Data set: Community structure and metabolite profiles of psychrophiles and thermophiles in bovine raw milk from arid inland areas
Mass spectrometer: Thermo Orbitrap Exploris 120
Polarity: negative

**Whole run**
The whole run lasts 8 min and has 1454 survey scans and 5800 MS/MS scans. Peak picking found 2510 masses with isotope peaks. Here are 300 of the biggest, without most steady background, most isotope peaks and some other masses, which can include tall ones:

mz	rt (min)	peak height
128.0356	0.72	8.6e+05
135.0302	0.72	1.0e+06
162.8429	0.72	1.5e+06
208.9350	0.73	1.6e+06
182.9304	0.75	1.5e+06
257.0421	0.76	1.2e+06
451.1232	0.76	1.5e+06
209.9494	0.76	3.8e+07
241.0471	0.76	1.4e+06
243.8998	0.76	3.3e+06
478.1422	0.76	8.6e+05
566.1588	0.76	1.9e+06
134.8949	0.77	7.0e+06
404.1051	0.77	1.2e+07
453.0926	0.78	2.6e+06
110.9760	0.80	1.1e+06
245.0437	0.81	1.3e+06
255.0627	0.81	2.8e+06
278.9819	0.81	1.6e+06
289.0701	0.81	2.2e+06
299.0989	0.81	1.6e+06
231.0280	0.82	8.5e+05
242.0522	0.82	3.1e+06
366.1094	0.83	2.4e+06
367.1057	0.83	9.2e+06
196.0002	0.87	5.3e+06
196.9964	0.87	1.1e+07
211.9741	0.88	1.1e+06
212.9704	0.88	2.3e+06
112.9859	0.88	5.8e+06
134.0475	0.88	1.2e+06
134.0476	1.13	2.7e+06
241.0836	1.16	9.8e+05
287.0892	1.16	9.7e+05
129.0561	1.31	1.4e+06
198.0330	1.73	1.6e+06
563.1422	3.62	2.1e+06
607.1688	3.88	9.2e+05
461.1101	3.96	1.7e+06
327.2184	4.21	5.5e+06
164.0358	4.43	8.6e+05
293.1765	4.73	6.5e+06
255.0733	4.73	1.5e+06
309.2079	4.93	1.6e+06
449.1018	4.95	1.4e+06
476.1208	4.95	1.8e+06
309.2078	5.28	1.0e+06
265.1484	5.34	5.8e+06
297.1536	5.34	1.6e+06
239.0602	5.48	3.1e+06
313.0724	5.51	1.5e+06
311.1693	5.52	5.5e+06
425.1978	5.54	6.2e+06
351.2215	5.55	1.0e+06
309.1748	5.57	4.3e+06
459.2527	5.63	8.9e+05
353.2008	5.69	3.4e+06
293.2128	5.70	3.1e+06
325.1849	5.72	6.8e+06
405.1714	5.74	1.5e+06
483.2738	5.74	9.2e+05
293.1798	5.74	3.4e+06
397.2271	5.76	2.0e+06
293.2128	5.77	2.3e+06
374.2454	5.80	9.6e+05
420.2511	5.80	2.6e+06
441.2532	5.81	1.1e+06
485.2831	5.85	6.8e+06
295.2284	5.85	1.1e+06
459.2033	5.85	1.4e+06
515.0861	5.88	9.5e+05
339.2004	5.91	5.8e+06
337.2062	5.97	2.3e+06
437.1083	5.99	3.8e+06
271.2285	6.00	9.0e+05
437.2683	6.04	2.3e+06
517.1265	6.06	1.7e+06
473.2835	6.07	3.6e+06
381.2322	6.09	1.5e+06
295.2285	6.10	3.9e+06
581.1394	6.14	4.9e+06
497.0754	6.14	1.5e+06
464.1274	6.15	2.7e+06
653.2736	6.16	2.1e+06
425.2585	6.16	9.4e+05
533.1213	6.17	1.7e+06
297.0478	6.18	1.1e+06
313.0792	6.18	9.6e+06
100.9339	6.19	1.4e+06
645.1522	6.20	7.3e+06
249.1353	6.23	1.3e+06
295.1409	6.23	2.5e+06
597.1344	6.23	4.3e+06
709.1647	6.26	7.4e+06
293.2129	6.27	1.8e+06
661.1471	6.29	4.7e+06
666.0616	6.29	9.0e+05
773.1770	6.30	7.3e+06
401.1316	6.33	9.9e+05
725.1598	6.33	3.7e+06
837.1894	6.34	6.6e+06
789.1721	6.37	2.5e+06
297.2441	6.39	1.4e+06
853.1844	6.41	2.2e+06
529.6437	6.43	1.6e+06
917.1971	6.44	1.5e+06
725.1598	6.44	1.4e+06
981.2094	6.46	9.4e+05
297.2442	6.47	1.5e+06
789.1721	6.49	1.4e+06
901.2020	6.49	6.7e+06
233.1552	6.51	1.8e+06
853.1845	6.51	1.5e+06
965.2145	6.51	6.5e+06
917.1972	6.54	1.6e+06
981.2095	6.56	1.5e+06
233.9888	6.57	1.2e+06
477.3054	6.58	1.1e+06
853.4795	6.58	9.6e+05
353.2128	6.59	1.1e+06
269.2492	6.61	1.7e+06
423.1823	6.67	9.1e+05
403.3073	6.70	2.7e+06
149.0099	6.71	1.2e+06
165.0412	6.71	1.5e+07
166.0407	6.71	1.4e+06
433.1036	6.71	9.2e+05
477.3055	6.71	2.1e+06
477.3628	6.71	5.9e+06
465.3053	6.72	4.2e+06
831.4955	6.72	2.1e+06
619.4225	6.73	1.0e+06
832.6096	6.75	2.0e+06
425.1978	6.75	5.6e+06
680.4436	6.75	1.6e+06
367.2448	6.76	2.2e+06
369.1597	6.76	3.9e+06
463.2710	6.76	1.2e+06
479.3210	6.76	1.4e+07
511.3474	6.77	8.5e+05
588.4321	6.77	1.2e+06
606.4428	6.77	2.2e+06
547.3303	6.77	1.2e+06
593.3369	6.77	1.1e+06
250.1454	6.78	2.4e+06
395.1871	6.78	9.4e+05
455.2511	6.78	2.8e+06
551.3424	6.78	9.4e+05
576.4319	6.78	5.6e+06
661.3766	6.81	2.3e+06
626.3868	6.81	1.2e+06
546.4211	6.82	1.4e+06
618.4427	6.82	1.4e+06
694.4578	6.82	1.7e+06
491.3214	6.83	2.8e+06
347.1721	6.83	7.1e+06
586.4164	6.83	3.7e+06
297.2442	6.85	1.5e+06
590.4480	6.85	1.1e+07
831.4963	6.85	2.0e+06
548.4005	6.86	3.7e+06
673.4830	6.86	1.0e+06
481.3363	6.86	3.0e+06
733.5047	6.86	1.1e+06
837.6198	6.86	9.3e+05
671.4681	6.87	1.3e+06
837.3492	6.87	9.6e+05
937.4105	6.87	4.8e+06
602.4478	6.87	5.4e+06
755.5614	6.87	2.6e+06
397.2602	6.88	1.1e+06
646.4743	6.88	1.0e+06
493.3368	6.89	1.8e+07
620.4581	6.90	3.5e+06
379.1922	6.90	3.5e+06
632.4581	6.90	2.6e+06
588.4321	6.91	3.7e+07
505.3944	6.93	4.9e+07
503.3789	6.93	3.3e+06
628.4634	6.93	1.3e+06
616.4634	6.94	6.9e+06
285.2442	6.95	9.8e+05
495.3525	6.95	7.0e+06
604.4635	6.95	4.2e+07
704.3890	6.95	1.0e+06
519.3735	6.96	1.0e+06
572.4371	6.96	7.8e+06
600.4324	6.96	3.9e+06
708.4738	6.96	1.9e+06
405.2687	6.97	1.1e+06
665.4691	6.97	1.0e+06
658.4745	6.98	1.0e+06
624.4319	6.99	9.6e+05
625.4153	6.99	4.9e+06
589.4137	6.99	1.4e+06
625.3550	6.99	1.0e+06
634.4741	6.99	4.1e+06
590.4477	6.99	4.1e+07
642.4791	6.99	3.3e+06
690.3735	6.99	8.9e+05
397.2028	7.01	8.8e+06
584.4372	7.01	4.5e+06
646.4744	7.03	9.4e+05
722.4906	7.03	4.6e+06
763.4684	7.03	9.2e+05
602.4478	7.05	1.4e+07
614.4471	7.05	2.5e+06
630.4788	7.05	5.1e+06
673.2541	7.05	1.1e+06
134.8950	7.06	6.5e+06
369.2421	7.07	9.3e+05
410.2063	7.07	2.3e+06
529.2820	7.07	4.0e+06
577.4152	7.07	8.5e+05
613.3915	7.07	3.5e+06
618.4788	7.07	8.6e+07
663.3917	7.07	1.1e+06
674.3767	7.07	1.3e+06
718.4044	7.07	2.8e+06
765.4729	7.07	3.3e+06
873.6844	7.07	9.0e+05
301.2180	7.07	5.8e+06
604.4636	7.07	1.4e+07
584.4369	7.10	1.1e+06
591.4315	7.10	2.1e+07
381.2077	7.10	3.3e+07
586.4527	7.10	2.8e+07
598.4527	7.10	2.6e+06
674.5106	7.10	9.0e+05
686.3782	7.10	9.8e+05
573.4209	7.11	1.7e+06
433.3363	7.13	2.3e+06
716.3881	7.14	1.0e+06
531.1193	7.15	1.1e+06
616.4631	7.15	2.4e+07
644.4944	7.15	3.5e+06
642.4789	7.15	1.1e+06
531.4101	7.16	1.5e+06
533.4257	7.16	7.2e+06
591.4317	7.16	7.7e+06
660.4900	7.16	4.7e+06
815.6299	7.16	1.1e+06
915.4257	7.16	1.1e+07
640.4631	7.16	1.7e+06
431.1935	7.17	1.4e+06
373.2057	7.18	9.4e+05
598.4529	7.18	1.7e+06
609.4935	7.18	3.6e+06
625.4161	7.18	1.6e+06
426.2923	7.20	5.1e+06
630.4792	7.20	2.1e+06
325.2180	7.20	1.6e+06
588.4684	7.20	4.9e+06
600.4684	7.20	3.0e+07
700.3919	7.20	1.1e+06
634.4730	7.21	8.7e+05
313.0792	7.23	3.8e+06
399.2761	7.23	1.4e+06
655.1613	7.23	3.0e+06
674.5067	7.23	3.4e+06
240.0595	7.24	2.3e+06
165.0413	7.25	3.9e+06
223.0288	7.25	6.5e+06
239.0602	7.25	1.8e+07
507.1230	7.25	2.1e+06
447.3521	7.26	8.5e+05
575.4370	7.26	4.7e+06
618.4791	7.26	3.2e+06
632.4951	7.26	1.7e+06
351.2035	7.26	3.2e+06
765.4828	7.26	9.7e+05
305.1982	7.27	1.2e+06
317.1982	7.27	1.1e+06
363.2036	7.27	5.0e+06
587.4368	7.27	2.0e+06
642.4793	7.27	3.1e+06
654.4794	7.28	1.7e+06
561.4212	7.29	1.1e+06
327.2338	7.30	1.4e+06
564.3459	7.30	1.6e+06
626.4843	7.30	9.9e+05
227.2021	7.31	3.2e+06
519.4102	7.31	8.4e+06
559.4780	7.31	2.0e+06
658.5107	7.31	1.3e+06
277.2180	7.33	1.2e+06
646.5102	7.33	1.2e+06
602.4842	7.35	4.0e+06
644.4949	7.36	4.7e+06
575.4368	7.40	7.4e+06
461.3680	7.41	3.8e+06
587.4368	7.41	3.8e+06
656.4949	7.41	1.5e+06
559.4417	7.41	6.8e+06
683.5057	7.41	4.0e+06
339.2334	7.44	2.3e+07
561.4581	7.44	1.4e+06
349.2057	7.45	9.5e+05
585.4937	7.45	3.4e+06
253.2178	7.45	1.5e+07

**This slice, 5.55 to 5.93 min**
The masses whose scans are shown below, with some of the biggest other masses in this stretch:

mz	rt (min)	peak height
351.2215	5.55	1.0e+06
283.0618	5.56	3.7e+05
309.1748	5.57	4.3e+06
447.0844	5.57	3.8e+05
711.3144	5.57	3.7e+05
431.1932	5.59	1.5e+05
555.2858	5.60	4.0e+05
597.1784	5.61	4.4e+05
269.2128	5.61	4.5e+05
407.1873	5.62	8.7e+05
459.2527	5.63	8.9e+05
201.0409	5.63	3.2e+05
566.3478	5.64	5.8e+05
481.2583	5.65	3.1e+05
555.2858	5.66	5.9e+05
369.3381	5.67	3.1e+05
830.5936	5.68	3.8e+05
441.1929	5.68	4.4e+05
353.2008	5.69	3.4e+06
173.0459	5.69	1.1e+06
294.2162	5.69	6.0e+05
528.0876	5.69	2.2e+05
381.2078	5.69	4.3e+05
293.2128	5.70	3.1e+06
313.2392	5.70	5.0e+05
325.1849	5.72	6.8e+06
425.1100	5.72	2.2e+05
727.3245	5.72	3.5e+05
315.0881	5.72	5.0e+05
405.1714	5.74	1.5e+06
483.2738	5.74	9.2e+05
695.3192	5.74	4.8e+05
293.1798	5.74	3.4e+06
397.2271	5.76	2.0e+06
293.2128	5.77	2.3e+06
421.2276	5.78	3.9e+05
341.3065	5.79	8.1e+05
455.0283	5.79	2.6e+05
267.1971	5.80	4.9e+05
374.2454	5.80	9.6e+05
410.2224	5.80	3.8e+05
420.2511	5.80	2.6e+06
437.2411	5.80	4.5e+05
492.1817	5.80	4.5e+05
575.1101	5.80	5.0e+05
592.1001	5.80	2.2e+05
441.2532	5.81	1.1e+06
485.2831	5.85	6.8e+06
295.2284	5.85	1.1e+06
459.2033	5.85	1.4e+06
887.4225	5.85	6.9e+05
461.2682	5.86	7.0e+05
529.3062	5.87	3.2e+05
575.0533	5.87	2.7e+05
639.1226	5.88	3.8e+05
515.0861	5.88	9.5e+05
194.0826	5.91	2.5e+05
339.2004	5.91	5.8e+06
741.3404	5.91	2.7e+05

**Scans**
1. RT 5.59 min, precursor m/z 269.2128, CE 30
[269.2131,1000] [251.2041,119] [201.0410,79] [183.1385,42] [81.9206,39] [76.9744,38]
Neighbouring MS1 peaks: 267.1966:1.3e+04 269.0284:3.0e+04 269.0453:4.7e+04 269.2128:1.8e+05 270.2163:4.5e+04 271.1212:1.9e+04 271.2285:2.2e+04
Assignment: Best ion formula, uncertain: C16H29O3-.

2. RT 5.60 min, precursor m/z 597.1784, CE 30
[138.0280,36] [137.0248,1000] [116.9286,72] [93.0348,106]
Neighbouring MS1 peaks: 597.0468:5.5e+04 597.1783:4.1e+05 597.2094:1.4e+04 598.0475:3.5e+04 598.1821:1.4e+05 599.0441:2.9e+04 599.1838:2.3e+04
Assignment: C34H29O10-; most likely C34H30O10 as [M-H]-. No structure assigned. Likely class: 2-arylbenzofuran flavonoids.
Peak formulas, by exact mass:
137.0248 C7H5O3-
93.0348 C6H5O-
Structure candidates for C34H30O10 [M-H]-, most likely first:
Quiquesetinerviusin a, COc1cc(C2Oc3c(OC)cc(C=CCOC(=O)c4ccc(O)cc4)cc3C2COC(=O)c2ccc(O)cc2)ccc1O: 0.48
other: 0.52

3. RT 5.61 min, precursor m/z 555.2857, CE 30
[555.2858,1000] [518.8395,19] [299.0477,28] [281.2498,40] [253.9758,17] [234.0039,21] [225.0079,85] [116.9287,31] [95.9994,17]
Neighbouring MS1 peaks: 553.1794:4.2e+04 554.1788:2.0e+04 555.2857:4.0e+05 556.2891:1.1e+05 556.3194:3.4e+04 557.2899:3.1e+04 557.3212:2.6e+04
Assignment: Tentatively the lipid SQMG 16:0 (C25H48O11S, [M-H]-).

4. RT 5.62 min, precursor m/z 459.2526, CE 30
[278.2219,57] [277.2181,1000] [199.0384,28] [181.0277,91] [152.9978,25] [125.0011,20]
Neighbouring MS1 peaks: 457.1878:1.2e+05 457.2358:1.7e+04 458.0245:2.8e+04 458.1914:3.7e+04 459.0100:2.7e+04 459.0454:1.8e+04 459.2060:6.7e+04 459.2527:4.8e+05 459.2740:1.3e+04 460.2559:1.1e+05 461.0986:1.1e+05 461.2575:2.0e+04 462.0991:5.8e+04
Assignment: Tentatively CCC=CCC=CCC=CCCCCCCCC(=O)OCC(O)COP(=O)(O)OCC or a related isomer (C23H41O7P, [M-H]-). Likely class: Glycerophospholipids.
Peak formulas, by exact mass:
277.2181 C18H29O2-
181.0277 C5H10O5P-

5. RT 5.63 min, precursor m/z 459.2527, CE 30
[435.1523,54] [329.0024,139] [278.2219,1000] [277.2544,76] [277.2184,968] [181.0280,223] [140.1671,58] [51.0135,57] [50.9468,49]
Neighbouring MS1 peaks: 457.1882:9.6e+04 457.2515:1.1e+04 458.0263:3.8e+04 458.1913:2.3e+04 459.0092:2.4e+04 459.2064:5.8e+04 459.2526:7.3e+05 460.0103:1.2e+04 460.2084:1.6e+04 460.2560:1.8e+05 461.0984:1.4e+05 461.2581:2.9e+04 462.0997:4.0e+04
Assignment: Best ion formula, uncertain: C23H40O7P-.
Peak formulas, by exact mass:
277.2544 C19H33O-
277.2184 C18H29O2-
181.0280 C5H10O5P-

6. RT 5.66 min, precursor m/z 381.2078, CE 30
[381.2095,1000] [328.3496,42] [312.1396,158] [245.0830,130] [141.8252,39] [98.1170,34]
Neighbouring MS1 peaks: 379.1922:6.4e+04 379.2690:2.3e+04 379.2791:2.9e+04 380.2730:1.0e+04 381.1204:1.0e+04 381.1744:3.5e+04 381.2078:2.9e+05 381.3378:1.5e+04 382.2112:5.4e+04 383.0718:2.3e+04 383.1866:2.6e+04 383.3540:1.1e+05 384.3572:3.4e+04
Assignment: Composition C24H29O4-; not identified further. A better scan would help confirm this.

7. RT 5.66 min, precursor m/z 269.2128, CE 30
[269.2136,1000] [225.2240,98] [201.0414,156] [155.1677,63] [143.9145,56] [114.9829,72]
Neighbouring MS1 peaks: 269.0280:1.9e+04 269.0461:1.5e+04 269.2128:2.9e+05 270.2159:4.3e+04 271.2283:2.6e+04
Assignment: Composition C16H29O3-; not identified further.

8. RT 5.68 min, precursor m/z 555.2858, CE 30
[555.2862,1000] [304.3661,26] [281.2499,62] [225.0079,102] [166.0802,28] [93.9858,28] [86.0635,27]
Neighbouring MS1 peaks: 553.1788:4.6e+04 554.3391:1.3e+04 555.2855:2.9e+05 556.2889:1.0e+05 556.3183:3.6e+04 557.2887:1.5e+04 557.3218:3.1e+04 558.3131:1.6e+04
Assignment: Tentatively the lipid SQMG 16:0 (C25H48O11S, [M-H]-).
Peak formulas, by exact mass:
555.2862 C25H47O11S- precursor
281.2499 C18H33O2-
225.0079 C6H9O7S-
166.0802 C13H10-•

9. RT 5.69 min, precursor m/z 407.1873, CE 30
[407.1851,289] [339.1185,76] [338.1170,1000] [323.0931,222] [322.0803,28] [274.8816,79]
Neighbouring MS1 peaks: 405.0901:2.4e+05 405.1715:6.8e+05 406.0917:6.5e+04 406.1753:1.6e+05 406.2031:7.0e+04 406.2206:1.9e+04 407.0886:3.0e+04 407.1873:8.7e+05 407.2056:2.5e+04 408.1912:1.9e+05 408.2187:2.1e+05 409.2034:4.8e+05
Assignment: C25H27O5-; most likely C25H28O5 as [M-H]-. No structure assigned.
Peak formulas, by exact mass:
407.1851 C25H27O5- precursor
338.1170 C20H18O5-•
323.0931 C19H15O5- (C6H12 lost)

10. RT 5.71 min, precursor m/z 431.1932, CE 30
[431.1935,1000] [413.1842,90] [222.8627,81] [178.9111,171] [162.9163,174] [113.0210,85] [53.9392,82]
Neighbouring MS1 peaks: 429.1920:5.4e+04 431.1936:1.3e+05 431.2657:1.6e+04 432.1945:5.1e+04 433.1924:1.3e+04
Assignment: Best ion formula, uncertain: C20H31O10-. A better scan would help confirm this.

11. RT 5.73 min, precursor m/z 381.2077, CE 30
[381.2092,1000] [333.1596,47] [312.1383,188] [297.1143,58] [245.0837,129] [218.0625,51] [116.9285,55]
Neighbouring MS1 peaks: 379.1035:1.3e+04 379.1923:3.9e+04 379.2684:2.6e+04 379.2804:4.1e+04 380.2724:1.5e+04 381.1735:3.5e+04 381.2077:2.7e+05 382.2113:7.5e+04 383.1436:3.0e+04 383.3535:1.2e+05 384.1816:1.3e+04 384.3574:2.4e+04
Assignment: C24H29O4-; most likely C24H30O4 as [M-H]-. No structure assigned.

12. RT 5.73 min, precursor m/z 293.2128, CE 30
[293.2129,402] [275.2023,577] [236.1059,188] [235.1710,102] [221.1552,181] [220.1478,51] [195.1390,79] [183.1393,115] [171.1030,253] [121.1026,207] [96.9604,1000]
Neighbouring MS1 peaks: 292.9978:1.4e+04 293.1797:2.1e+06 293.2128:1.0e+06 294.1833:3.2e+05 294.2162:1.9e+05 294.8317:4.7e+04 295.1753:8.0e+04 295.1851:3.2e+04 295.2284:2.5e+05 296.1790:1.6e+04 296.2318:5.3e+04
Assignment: Composition C18H29O3-; not identified further. The spectrum may be mixed.
Peak formulas, by exact mass:
293.2129 C18H29O3- precursor
275.2023 C18H27O2- (H2O lost)
235.1710 C15H23O2- (C3H6O lost)
221.1552 C14H21O2- (C4H8O lost)
195.1390 C12H19O2- (C6H10O lost)
183.1393 C11H19O2-
171.1030 C9H15O3-
121.1026 C9H13-

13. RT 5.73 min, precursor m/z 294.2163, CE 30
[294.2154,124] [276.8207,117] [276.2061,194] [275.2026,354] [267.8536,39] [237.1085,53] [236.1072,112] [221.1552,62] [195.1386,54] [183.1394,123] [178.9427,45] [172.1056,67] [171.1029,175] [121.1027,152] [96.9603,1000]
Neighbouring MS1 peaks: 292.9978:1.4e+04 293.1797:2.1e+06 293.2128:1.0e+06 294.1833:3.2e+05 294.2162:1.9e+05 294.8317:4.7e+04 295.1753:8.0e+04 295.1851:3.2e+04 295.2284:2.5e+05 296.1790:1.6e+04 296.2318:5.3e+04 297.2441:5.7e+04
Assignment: Composition C18H29O3-; not identified further. What was isolated is the M+1 isotope of that ion. The spectrum may be mixed.

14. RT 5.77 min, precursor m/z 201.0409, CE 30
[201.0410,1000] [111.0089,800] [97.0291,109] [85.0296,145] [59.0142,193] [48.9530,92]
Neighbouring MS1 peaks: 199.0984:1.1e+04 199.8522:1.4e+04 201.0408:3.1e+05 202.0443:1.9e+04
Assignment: Composition C8H9O6-; not identified further.
Peak formulas, by exact mass:
201.0410 C8H9O6- precursor
111.0089 C5H3O3- (C3H6O3 lost)
97.0291 C5H5O2-
85.0296 C4H5O2-
59.0142 C2H3O2-
Structure candidates for C8H10O6 [M-H]-, most likely first:
3-ethoxycarbonylpent-2-enedioic acid, CCOC(=O)C(=CC(=O)O)CC(=O)O: 0.17
other: 0.83

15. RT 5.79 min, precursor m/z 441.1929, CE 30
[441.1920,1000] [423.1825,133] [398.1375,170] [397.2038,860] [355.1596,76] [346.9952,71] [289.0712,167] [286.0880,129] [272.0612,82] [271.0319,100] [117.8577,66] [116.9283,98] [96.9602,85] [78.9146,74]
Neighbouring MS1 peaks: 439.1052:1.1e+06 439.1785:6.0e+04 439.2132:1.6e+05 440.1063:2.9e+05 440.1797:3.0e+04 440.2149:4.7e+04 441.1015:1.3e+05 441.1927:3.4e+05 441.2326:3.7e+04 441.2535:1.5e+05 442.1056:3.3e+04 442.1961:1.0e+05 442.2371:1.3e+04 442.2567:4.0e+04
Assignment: Best ion formula, uncertain: C25H29O7-. Another ion of the same compound would help confirm this.
Peak formulas, by exact mass:
441.1920 C25H29O7- precursor
423.1825 C25H27O6- (H2O lost)
398.1375 C22H22O7-•
397.2038 C24H29O5- (CO2 lost)

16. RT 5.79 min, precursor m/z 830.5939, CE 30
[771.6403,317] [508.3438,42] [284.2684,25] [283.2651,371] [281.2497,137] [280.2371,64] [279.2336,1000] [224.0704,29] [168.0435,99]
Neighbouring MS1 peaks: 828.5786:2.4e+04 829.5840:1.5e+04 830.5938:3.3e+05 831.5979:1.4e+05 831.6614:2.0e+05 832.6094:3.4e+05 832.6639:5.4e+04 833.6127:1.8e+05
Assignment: C45H85NO10P-; most likely C44H84NO8P as [M+HCOO]-. No structure assigned. Likely class: Glycerophospholipids.
Peak formulas, by exact mass:
508.3438 C25H51NO7P-
283.2651 C18H35O2-
281.2497 C18H33O2-
279.2336 C18H31O2-
168.0435 C4H11NO4P-

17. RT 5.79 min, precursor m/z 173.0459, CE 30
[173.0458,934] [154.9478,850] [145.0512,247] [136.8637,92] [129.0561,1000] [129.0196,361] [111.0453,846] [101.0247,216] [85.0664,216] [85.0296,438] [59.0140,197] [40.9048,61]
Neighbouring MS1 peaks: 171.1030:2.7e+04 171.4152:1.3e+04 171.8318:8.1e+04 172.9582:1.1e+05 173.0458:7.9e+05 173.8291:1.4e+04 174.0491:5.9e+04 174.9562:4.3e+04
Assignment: C7H9O5-; most likely C7H10O5 as [M-H]-. No structure assigned.
Peak formulas, by exact mass:
173.0458 C7H9O5- precursor
145.0512 C6H9O4- (CO lost)
129.0561 C6H9O3- (CO2 lost)
129.0196 C5H5O4- (C2H4O lost)
111.0453 C6H7O2- (CH2O3 lost)
101.0247 C4H5O3- (C3H4O2 lost)
85.0664 C5H9O- (C2O4 lost)
85.0296 C4H5O2- (C3H4O3 lost)
59.0140 C2H3O2-
Structure candidates for C7H10O5 [M-H]-, most likely first:
2-Oxoheptanedioic acid, O=C(O)CCCCC(=O)C(=O)O: 0.30
C=C(C(=O)O)C(O)CCC(=O)O (in silico): 0.05
2-(2-oxoethyl)pentanedioic acid, O=CCC(CCC(=O)O)C(=O)O: 0.04
O=C(O)CCC1OC(=O)CC1O (in silico): 0.03
other: 0.58

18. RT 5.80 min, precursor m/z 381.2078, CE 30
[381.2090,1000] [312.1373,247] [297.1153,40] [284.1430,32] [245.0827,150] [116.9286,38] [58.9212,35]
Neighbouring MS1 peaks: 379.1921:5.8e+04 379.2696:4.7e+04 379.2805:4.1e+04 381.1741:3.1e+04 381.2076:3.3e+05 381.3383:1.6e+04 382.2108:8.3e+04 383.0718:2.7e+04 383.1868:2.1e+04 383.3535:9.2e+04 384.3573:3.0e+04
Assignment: C24H29O4-; most likely C24H30O4 as [M-H]-. No structure assigned.
Peak formulas, by exact mass:
381.2090 C24H29O4- precursor
312.1373 C19H20O4-•
284.1430 C18H20O3-•
245.0827 C14H13O4-

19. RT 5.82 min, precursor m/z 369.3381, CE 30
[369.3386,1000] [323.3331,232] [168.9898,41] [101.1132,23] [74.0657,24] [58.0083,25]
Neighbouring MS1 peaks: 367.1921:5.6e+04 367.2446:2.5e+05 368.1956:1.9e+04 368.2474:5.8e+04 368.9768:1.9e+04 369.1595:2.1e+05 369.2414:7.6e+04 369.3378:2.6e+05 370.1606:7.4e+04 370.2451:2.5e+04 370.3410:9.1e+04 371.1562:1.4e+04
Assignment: Composition C23H45O3-; not identified further. Likely class: Fatty Acyls.
Peak formulas, by exact mass:
369.3386 C23H45O3- precursor
323.3331 C22H43O- (CH2O2 lost)

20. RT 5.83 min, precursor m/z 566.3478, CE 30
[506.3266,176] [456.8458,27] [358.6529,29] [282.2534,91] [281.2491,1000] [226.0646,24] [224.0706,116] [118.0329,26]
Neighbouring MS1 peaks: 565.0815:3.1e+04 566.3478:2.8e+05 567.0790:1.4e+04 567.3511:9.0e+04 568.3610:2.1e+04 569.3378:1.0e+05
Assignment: Lipid: LPC 18:1 (C26H52NO7P, [M+HCOO]-).
Peak formulas, by exact mass:
506.3266 C25H49NO7P- (C2H4O2 lost)
281.2491 C18H33O2-
224.0706 C7H15NO5P-

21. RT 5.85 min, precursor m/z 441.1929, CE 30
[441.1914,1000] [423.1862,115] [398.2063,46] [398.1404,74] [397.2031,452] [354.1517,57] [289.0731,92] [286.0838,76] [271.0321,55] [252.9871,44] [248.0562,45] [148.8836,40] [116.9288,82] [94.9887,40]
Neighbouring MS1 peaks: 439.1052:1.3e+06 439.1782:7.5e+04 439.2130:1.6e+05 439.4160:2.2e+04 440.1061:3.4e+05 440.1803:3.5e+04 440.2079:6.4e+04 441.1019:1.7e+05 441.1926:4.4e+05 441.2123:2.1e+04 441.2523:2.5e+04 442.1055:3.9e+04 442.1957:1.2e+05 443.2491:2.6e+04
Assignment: Best ion formula, uncertain: C25H29O7-. Another ion of the same compound would help confirm this.

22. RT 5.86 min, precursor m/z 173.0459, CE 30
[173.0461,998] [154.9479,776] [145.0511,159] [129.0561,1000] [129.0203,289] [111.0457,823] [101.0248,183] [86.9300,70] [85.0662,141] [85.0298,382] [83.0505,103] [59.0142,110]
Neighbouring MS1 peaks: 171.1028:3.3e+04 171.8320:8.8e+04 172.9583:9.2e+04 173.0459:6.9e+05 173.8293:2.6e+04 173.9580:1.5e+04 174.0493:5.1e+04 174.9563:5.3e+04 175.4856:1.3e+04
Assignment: C7H9O5-; most likely C7H10O5 as [M-H]-. No structure assigned.
Peak formulas, by exact mass:
173.0461 C7H9O5- precursor
145.0511 C6H9O4- (CO lost)
129.0561 C6H9O3- (CO2 lost)
129.0203 C5H5O4- (C2H4O lost)
111.0457 C6H7O2- (CH2O3 lost)
101.0248 C4H5O3- (C3H4O2 lost)
85.0662 C5H9O- (C2O4 lost)
85.0298 C4H5O2- (C3H4O3 lost)
83.0505 C5H7O- (C2H2O4 lost)
59.0142 C2H3O2-
Structure candidates for C7H10O5 [M-H]-, most likely first:
2-Oxoheptanedioic acid, O=C(O)CCCCC(=O)C(=O)O: 0.30
C=C(C(=O)O)C(O)CCC(=O)O (in silico): 0.05
2-(2-oxoethyl)pentanedioic acid, O=CCC(CCC(=O)O)C(=O)O: 0.04
O=C(O)CCC1OC(=O)CC1O (in silico): 0.03
other: 0.58

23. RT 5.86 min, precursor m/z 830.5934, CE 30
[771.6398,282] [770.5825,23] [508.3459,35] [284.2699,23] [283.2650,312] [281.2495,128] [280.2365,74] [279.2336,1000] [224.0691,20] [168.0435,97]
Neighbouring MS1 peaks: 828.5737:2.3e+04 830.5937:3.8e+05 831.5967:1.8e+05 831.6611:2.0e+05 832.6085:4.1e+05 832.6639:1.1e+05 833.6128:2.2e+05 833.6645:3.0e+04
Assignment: C45H85NO10P-; most likely C44H84NO8P as [M+HCOO]-. No structure assigned. Likely class: Glycerophospholipids.
Peak formulas, by exact mass:
283.2650 C18H35O2-
281.2495 C18H33O2-
279.2336 C18H31O2-
168.0435 C4H11NO4P-

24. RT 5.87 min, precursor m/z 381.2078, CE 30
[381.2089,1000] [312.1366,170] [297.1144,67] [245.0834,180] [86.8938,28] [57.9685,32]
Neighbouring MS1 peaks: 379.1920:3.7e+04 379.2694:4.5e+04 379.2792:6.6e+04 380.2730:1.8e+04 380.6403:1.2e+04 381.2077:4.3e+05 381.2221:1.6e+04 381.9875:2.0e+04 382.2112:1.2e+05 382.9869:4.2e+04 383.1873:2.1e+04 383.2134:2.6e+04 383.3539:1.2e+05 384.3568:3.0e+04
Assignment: Composition C24H29O4-; not identified further.
Peak formulas, by exact mass:
381.2089 C24H29O4- precursor
312.1366 C19H20O4-•
297.1144 C18H17O4- (C6H12 lost)
245.0834 C14H13O4-

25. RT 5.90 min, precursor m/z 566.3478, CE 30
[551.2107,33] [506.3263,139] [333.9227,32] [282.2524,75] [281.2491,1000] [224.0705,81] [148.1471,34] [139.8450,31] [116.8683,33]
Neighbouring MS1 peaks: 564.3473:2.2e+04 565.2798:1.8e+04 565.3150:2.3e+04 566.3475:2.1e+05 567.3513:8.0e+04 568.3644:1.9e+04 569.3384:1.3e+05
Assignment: LPC 18:1, C26H52NO7P, [M+HCOO]-; lysophosphatidylcholine by its class-specific fragments.
Peak formulas, by exact mass:
506.3263 C25H49NO7P- (C2H4O2 lost)
281.2491 C18H33O2-
224.0705 C7H15NO5P-

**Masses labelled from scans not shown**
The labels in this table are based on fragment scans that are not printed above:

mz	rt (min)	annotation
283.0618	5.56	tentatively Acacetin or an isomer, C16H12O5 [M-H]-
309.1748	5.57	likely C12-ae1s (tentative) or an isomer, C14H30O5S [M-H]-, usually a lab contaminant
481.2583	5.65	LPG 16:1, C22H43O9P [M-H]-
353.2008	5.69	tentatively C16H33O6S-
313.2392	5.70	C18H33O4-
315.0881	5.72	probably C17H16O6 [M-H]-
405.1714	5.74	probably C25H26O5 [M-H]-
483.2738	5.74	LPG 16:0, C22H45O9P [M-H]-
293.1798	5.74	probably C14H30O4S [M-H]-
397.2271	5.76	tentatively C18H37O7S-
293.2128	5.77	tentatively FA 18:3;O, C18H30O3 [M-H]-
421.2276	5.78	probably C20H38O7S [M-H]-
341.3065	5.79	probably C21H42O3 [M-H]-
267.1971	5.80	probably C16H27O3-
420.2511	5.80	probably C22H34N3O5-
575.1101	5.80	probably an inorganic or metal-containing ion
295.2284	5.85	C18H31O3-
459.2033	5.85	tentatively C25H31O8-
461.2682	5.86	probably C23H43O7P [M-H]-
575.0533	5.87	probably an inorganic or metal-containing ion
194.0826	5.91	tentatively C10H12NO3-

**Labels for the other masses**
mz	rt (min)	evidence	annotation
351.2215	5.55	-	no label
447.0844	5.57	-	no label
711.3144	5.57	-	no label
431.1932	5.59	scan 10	tentatively C20H31O10-
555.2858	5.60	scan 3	tentatively SQMG 16:0, C25H48O11S [M-H]-
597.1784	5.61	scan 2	probably C34H30O10 [M-H]-
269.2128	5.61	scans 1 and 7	tentatively C16H29O3-
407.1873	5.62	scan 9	probably C25H28O5 [M-H]-
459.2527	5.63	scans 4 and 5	tentatively CCC=CCC=CCC=CCCCCCCCC(=O)OCC(O)COP(=O)(O)OCC or an isomer, C23H41O7P [M-H]-
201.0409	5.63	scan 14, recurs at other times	C8H9O6- (perhaps background, or a peak's tail)
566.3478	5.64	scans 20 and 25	LPC 18:1, C26H52NO7P [M+HCOO]-
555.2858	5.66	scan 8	tentatively SQMG 16:0, C25H48O11S [M-H]-
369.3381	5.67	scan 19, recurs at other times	C23H45O3- (perhaps background, or a peak's tail)
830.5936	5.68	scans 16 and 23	probably C44H84NO8P [M+HCOO]-
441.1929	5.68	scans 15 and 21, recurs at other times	tentatively C25H29O7- (perhaps background, or a peak's tail)
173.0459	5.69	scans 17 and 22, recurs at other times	probably C7H10O5 [M-H]- (perhaps background, or a peak's tail)
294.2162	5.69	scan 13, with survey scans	probably an isotope peak of 293.2128
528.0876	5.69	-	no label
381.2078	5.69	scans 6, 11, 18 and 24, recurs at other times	probably C24H30O4 [M-H]- (perhaps background, or a peak's tail)
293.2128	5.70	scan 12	C18H29O3- (the spectrum may be mixed)
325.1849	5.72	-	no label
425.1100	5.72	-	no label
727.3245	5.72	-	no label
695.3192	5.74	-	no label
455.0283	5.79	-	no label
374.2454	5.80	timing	probably [M-H]- of the molecule that gives 420.2511 (C21H33N3O3)
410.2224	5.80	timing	probably [M+Cl]- of the molecule that gives 420.2511 (C21H33N3O3)
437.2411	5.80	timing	probably [M+NO3]- of the molecule that gives 420.2511 (C21H33N3O3)
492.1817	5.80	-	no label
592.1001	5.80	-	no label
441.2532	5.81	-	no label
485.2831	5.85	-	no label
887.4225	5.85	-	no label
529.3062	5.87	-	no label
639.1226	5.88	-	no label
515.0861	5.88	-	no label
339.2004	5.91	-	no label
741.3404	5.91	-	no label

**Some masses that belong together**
- At 5.80 min, 4 masses probably come from one molecule, C21H33N3O3: 420.2511 [M+HCOO]-, 374.2454 [M-H]-, 410.2224 [M+Cl]- and 437.2411 [M+NO3]-.